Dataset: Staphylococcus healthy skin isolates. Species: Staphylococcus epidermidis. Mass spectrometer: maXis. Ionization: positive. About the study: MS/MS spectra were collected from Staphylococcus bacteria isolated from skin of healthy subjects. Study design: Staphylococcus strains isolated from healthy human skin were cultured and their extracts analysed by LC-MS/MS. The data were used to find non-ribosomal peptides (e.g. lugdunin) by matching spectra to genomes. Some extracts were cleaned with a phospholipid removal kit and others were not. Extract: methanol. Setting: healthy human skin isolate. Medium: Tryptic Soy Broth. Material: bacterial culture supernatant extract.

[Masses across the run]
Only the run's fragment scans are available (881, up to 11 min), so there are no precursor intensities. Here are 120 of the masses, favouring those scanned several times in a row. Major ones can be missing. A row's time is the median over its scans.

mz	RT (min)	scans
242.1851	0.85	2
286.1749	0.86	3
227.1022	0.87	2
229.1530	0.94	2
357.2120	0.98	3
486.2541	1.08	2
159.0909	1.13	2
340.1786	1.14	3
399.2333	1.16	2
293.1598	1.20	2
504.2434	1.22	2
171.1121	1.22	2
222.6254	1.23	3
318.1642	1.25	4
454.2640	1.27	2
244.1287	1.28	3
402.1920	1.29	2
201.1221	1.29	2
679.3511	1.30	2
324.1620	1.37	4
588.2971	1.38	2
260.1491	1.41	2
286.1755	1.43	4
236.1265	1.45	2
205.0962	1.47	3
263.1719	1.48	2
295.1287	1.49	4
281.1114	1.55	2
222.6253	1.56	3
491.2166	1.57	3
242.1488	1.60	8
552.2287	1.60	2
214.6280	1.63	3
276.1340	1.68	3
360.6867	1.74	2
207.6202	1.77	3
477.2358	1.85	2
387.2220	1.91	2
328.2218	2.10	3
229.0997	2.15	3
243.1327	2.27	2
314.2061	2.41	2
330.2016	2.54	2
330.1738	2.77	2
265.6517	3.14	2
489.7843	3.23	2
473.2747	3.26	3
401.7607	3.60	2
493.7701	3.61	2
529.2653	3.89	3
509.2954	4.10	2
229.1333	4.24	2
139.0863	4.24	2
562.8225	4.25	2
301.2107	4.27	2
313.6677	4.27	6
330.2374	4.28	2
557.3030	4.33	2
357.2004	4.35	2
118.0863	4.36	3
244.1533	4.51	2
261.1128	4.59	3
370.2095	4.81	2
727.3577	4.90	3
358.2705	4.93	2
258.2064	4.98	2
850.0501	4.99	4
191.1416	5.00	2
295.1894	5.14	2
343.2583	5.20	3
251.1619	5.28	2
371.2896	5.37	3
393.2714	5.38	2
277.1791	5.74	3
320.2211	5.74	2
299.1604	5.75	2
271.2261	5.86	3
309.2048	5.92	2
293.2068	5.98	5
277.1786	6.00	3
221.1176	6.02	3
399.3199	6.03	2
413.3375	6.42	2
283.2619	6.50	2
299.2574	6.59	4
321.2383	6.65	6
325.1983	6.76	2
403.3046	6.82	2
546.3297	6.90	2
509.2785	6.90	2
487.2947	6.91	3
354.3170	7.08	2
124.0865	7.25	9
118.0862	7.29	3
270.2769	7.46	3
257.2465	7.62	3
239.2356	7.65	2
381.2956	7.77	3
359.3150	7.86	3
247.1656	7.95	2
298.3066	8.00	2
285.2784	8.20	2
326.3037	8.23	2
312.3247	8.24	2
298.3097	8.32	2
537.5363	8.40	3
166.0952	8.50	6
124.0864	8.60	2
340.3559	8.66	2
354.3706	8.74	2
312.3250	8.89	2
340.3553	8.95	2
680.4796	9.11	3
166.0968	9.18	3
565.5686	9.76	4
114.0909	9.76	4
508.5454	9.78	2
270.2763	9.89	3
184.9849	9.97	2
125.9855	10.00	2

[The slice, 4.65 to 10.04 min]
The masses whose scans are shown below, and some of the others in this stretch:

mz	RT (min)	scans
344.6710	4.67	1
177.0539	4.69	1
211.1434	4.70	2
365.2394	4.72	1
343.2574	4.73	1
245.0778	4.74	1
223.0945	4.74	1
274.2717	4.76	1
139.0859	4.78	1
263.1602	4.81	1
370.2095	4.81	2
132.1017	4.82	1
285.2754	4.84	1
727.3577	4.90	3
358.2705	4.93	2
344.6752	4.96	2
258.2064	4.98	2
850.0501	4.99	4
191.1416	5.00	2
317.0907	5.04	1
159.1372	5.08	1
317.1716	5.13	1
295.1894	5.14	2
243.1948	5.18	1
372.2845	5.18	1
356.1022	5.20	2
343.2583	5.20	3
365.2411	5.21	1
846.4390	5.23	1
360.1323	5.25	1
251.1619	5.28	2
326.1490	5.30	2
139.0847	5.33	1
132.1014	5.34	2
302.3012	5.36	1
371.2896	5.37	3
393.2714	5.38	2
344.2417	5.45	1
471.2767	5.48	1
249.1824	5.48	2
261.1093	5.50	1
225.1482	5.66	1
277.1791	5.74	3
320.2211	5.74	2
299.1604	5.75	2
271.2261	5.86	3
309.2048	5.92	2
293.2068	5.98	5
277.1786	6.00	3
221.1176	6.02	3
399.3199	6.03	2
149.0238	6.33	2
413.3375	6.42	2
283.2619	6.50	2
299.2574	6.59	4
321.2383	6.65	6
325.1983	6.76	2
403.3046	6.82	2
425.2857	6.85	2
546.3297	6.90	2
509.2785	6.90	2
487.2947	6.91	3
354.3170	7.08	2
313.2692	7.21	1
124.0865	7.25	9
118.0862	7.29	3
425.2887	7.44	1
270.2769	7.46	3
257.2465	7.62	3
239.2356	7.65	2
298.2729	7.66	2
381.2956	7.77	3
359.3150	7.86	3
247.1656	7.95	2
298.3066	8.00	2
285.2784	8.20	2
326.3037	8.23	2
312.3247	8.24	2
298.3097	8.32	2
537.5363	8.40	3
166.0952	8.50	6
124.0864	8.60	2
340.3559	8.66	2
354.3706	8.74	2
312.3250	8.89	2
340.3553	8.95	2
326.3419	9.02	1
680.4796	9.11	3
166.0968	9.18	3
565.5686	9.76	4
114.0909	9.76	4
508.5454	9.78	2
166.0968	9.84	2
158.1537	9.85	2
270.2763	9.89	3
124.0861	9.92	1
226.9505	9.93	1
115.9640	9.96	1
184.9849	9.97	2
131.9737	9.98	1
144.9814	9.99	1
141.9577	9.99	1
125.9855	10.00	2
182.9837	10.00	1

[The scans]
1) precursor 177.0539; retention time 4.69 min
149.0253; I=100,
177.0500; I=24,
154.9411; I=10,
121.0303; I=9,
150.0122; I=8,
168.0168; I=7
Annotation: Composition C10H9O3+; not identified further. A better scan would help confirm this. Much of the strong signal is not assigned to this ion.

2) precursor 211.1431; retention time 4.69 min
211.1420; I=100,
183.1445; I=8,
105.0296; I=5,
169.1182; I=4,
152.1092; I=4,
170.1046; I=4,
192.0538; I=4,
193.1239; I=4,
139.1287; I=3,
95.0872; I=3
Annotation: Composition C11H19N2O2+; not identified further. A better scan would help confirm this.

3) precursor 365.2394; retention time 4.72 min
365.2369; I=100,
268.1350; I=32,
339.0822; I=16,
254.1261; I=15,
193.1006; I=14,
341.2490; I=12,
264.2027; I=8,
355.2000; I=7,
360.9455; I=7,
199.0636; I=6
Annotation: Tentative composition C18H34N2NaO4+. This ion alone may not settle the call.

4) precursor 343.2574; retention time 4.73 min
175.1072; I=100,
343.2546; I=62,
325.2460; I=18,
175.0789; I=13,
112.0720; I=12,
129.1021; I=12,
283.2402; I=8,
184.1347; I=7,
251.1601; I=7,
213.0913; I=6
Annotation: Tentative composition C18H35N2O4+. A better scan would help confirm this. Confidence 0.71.
Peak assignments: 129.1021 C6H13N2O+; 175.1072 C7H15N2O3+ loss of C11H20O; 184.1347 C10H18NO2+ loss of C8H17NO2; 283.2402 C16H31N2O2+ loss of C2H4O2; 325.2460 C18H33N2O3+ loss of H2O; 343.2546 C18H35N2O4+ precursor

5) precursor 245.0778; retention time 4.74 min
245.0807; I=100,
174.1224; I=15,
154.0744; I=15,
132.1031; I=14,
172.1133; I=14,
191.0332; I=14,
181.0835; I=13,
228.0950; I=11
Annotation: Tentative composition C12H14NaO4+. This ion alone may not settle the call.

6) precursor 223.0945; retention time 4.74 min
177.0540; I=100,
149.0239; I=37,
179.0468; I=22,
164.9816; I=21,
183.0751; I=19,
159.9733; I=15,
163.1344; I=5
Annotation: [M+H]+ of C12H14O4; best candidate, uncertain: Diethyl phthalate, CCOC(=O)c1ccccc1C(=O)OCC. Confidence 0.53.
Peak assignments: 149.0239 C8H5O3+ loss of C4H10O; 177.0540 C10H9O3+ loss of C2H6O
Structure candidates for C12H14O4 [M+H]+, most likely first: Diethyl phthalate, CCOC(=O)c1ccccc1C(=O)OCC: 0.53; other: 0.47

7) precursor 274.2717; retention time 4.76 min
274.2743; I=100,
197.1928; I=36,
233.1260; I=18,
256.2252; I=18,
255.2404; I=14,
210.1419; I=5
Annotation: Tentative composition C16H36NO2+. A better scan would help confirm this.

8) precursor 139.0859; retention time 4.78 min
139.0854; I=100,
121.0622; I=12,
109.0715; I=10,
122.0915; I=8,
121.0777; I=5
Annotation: Composition C7H11N2O+; not identified further. A better scan would help confirm this.

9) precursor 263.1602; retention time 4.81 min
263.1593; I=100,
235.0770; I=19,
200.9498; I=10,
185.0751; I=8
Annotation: Tentative composition C14H24NaO3+. This ion alone may not settle the call.

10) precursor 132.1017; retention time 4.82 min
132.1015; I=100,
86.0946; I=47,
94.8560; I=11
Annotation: Tentatively Leucine, CC(C)CC(N)C(=O)O or a related isomer (C6H13NO2, [M+H]+). Confidence 0.54. Likely class: Carboxylic acids and derivatives. A better scan would help confirm this.
Peak assignments: 86.0946 C5H12N+ loss of CH2O2; 132.1015 C6H14NO2+ precursor

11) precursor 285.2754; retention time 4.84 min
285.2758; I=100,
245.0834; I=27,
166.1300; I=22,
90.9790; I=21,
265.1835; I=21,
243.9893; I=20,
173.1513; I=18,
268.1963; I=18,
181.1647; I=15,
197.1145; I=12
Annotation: Tentative composition C18H37O2+. A better scan would help confirm this. Much of the strong signal is not assigned to this ion.

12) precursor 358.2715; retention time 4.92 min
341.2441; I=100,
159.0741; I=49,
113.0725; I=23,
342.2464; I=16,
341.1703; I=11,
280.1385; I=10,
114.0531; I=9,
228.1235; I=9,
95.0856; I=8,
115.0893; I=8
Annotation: C18H36N3O4+; most likely C18H35N3O4 as [M+H]+. No structure assigned. Confidence 0.71.
Peak assignments: 95.0856 C7H11+; 113.0725 C5H9N2O+; 114.0531 C5H8NO2+; 228.1235 C11H18NO4+ loss of C7H18N2; 341.2441 C18H33N2O4+ loss of NH3

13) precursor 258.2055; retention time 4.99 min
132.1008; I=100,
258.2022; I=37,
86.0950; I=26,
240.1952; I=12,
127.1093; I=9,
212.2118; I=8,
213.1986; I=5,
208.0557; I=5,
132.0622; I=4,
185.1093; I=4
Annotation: C14H28NO3+; most likely C14H27NO3 as [M+H]+. No structure assigned. Confidence 0.92. Likely class: Carboxylic acids and derivatives. A better scan would help confirm this.
Peak assignments: 86.0950 C5H12N+ loss of C9H16O3; 132.1008 C6H14NO2+ loss of C8H14O; 240.1952 C14H26NO2+ loss of H2O

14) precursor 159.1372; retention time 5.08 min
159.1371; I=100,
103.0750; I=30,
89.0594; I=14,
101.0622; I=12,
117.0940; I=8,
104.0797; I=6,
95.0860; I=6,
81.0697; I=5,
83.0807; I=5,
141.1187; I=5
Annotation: [M+H]+ of C9H18O2; best candidate, uncertain: Methyl n-octanoate, CCCCCCCC(=O)OC. Confidence 0.53.
Peak assignments: 81.0697 C6H9+; 95.0860 C7H11+; 103.0750 C5H11O2+ loss of C4H8; 159.1371 C9H19O2+ precursor
Structure candidates for C9H18O2 [M+H]+, most likely first: Methyl n-octanoate, CCCCCCCC(=O)OC: 0.53; butyl (2R)-2-methylbutanoate, CCCCOC(=O)C(C)CC: 0.06; 2-(4-methylpentyl)-1,3-dioxolane, CC(C)CCCC1OCCO1: 0.06; other: 0.35

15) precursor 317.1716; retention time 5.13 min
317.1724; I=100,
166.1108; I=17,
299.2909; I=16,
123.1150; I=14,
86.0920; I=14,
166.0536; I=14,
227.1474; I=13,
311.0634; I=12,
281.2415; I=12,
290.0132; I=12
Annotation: Tentative composition C17H26NaO4+. This ion alone may not settle the call. Much of the strong signal is not assigned to this ion.

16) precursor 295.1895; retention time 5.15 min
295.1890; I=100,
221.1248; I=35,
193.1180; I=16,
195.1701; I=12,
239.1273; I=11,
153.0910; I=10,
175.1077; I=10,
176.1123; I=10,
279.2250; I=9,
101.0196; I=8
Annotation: Composition C17H27O4+; not identified further. A better scan would help confirm this.

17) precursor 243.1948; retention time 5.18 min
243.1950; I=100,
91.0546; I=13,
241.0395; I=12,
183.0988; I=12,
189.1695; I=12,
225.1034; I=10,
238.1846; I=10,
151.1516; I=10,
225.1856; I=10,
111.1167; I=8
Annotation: Tentative composition C14H27O3+. A better scan would help confirm this.

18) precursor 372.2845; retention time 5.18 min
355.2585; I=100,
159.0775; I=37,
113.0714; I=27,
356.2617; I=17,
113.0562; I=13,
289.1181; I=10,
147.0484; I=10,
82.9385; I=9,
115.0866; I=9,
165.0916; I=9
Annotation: C19H38N3O4+; most likely C19H37N3O4 as [M+H]+. No structure assigned. Confidence 0.83. Likely class: Carboxylic acids and derivatives.
Peak assignments: 113.0714 C5H9N2O+; 115.0866 C5H11N2O+; 159.0775 C6H11N2O3+; 165.0916 C10H13O2+; 355.2585 C19H35N2O4+ loss of NH3

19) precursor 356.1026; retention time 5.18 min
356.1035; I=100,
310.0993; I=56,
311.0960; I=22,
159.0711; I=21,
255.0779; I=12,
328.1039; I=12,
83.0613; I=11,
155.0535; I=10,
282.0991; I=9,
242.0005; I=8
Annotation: Composition C21H14N3O3+; not identified further. A better scan would help confirm this.

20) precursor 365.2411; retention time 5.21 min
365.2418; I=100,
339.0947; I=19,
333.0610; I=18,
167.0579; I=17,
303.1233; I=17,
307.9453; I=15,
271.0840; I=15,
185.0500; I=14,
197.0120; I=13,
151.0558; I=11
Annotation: Composition C18H34N2NaO4+; not identified further. This ion alone may not settle the call.

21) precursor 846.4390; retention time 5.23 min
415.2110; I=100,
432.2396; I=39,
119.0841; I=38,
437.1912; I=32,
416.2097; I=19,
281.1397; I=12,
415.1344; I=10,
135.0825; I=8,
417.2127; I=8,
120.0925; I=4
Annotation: Tentative composition C48H64NO12+. This ion alone may not settle the call. Confidence 0.72.
Peak assignments: 119.0841 C9H11+; 281.1397 C15H21O5+; 415.2110 C24H31O6+

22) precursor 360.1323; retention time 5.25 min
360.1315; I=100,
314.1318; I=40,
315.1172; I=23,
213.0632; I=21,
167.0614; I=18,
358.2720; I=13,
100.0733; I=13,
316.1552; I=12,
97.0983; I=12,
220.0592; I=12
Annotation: [M+H]+ of C21H17N3O3; best candidate, uncertain: O=C(NC(Cc1ccccc1)C(=O)O)c1nccc2c1[nH]c1ccccc12. Confidence 0.69. Likely class: Carboxylic acids and derivatives. A better scan would help confirm this.
Peak assignments: 167.0614 C11H7N2+ loss of C10H11NO3; 213.0632 C12H9N2O2+ loss of C9H9NO; 314.1318 C20H16N3O+ loss of CH2O2; 360.1315 C21H18N3O3+ precursor
Structure candidates for C21H17N3O3 [M+H]+, most likely first: O=C(NC(Cc1ccccc1)C(=O)O)c1nccc2c1[nH]c1ccccc12: 0.69; O=C(NC(Cc1ccccc1)C(=O)O)c1cc2c(cn1)[nH]c1ccccc12: 0.06; other: 0.25

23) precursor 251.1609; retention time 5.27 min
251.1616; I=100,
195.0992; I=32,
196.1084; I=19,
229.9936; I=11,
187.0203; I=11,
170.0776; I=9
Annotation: Tentative composition C15H23O3+. A better scan would help confirm this. Confidence 0.79.
Peak assignments: 195.0992 C11H15O3+ loss of C4H8; 251.1616 C15H23O3+ precursor

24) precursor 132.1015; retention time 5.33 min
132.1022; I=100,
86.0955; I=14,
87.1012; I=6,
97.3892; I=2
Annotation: C6H14NO2+; most likely C6H13NO2 as [M+H]+. No structure assigned. Confidence 0.99. Likely class: Carboxylic acids and derivatives.
Peak assignments: 86.0955 C5H12N+ loss of CH2O2; 132.1022 C6H14NO2+ precursor
Structure candidates for C6H13NO2 [M+H]+, most likely first: Leucine, CC(C)CC(N)C(=O)O: 0.31; Isoleucine, CCC(C)C(N)C(=O)O: 0.07; other: 0.62

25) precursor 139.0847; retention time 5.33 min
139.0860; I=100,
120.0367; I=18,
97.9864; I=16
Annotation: Tentative composition C7H11N2O+. A better scan would help confirm this.

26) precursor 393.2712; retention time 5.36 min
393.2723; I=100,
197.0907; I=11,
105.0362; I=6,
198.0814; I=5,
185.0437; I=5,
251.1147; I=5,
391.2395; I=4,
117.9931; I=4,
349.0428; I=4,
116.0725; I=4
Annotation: Composition C20H38N2NaO4+; not identified further. This ion alone may not settle the call.

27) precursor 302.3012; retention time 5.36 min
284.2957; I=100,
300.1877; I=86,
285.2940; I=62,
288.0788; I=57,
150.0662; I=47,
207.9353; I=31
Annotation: Tentative composition C18H40NO2+. A better scan would help confirm this.

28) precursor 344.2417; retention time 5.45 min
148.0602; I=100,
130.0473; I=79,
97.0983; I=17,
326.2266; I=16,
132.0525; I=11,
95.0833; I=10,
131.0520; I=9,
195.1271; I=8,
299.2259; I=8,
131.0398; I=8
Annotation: Composition C18H34NO5+; not identified further. A better scan would help confirm this.

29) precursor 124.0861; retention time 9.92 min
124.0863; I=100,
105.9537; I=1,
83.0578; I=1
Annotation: Tentative composition C6H10N3+. A better scan would help confirm this.

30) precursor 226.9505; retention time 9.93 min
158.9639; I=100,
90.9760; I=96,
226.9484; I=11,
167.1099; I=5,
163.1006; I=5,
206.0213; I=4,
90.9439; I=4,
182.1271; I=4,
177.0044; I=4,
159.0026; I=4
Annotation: Reads as salt cluster ion. A better scan would help confirm this. Confidence 0.95.

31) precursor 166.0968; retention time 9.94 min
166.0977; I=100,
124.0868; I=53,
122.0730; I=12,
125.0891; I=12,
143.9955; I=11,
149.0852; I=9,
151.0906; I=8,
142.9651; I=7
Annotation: Tentative composition C8H12N3O+.

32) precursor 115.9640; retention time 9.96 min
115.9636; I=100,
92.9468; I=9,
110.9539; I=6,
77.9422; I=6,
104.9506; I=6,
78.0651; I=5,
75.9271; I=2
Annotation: Reads as inorganic or metal-containing ion. A better scan would help confirm this. Confidence 0.68.

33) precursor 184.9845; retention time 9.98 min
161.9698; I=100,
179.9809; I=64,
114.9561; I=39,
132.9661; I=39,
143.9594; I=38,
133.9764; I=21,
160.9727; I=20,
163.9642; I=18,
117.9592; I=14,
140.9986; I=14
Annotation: Reads as inorganic or metal-containing ion. Confidence 0.80.

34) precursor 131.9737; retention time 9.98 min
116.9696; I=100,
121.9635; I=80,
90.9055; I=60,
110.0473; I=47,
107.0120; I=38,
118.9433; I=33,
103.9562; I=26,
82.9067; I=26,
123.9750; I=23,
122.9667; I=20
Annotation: Reads as inorganic or metal-containing ion. A better scan would help confirm this. Confidence 0.74.

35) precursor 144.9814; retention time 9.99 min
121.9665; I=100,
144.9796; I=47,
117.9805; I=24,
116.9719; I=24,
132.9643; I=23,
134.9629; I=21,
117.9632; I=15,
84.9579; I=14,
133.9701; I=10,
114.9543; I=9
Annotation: Tentative composition C5H2N2NaS+. A better scan would help confirm this. Much of the strong signal is not assigned to this ion.

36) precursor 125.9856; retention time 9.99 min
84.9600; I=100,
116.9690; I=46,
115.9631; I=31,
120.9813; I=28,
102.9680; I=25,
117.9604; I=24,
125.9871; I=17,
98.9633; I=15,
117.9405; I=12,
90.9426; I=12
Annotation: Reads as inorganic or metal-containing ion. Confidence 0.80.

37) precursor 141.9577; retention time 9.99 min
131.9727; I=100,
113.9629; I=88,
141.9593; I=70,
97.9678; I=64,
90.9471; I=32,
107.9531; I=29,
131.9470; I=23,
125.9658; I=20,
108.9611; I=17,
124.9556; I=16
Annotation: Reads as inorganic or metal-containing ion. A better scan would help confirm this. Confidence 0.78.

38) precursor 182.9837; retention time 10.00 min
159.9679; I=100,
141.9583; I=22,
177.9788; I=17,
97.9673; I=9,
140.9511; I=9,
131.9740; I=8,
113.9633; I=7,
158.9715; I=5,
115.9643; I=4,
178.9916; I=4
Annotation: Reads as inorganic or metal-containing ion. Confidence 0.80.

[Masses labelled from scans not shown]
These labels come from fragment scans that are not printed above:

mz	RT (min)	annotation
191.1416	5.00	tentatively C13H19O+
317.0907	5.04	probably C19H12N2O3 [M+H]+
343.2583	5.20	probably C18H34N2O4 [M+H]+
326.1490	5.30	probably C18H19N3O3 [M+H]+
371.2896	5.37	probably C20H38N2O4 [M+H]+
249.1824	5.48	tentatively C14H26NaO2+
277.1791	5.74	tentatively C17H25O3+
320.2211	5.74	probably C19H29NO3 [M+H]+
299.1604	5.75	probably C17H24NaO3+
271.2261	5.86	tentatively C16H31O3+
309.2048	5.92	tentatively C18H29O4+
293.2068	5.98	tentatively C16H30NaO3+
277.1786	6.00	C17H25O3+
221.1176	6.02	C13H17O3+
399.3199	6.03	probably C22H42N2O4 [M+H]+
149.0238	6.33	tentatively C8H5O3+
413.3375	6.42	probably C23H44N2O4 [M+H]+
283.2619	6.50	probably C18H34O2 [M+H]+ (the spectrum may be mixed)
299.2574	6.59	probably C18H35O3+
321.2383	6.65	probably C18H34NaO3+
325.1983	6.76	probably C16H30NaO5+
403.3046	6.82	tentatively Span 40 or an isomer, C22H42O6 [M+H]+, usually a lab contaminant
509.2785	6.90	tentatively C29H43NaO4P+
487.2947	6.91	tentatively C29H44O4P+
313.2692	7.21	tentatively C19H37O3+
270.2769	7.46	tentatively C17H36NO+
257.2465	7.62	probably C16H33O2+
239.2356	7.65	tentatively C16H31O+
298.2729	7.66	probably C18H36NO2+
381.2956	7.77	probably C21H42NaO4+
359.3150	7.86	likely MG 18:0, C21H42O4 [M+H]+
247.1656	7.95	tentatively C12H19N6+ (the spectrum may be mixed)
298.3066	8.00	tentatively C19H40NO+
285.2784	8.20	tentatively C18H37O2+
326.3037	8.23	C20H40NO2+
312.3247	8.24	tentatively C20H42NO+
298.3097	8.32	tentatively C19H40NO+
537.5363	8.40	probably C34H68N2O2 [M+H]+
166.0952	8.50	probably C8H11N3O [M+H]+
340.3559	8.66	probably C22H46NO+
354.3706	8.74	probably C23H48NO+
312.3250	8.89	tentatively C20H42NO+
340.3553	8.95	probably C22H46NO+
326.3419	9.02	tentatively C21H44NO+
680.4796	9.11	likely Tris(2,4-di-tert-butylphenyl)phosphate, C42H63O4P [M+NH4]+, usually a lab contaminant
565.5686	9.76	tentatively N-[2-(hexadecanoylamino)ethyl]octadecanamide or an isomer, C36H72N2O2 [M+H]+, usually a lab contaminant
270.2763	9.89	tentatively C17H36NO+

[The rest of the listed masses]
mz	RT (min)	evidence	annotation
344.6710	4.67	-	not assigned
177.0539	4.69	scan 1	probably C10H9O3+ (the spectrum may be mixed)
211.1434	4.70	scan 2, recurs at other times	probably C11H19N2O2+ (perhaps background, or a peak's tail)
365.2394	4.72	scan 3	tentatively C18H34N2NaO4+
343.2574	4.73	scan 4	tentatively C18H35N2O4+
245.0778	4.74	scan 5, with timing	probably [M+Na]+ of the molecule that gives 223.0945 (tentatively Diethyl phthalate), usually a lab contaminant
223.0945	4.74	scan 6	tentatively Diethyl phthalate, C12H14O4 [M+H]+, usually a lab contaminant
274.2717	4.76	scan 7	tentatively C16H36NO2+
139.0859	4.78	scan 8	probably C7H11N2O+
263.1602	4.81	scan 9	tentatively C14H24NaO3+
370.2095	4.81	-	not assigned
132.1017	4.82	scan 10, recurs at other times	tentatively Leucine or an isomer, C6H13NO2 [M+H]+ (perhaps background, or a peak's tail)
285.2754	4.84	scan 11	tentatively C18H37O2+ (the spectrum may be mixed)
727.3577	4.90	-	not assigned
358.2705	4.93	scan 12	probably C18H35N3O4 [M+H]+
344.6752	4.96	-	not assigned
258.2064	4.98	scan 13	probably C14H27NO3 [M+H]+
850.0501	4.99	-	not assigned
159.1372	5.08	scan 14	tentatively Methyl n-octanoate, C9H18O2 [M+H]+
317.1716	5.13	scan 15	tentatively C17H26NaO4+ (the spectrum may be mixed)
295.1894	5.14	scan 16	probably C17H27O4+
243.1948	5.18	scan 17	tentatively C14H27O3+
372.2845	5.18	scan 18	probably C19H37N3O4 [M+H]+
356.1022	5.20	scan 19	probably C21H14N3O3+
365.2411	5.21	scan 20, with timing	probably [M+Na]+ of the molecule that gives 343.2583 (C18H34N2O4)
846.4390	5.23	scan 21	tentatively C48H64NO12+
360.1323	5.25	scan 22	tentatively O=C(NC(Cc1ccccc1)C(=O)O)c1nccc2c1[nH]c1ccccc12, C21H17N3O3 [M+H]+
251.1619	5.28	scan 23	tentatively C15H23O3+
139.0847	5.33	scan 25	tentatively C7H11N2O+
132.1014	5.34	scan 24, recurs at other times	probably C6H13NO2 [M+H]+ (perhaps background, or a peak's tail)
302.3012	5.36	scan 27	tentatively C18H40NO2+
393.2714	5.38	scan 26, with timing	probably [M+Na]+ of the molecule that gives 371.2896 (C20H38N2O4)
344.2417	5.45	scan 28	probably C18H34NO5+
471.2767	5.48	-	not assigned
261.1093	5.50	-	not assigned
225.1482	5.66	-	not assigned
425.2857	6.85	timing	probably [M+Na]+ of the molecule that gives 403.3046 (tentatively Span 40 or an isomer), usually a lab contaminant
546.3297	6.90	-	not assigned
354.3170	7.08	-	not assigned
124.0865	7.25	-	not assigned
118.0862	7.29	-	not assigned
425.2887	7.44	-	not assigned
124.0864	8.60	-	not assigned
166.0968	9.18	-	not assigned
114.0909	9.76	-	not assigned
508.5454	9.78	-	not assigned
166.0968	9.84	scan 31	tentatively C8H12N3O+
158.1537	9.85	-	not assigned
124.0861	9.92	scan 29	tentatively C6H10N3+
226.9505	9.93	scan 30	probably a salt cluster ion
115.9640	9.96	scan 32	probably an inorganic or metal-containing ion
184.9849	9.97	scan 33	probably an inorganic or metal-containing ion
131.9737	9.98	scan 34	probably an inorganic or metal-containing ion
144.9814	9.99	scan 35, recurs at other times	tentatively C5H2N2NaS+ (the spectrum may be mixed) (perhaps background, or a peak's tail)
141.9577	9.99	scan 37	probably an inorganic or metal-containing ion
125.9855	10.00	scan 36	probably an inorganic or metal-containing ion
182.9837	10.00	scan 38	probably an inorganic or metal-containing ion

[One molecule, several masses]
- At 4.74 min, 2 masses probably come from one molecule, tentatively Diethyl phthalate (C12H14O4), usually a lab contaminant: 223.0945 [M+H]+ and 245.0778 [M+Na]+.
- At 5.20 min, 2 masses probably come from one molecule, C18H34N2O4: 343.2583 [M+H]+ and 365.2411 [M+Na]+.
- At 5.37 min, 2 masses probably come from one molecule, C20H38N2O4: 371.2896 [M+H]+ and 393.2714 [M+Na]+.
- At 6.82 min, 2 masses probably come from one molecule, tentatively Span 40 or an isomer (C22H42O6), usually a lab contaminant: 403.3046 [M+H]+ and 425.2857 [M+Na]+.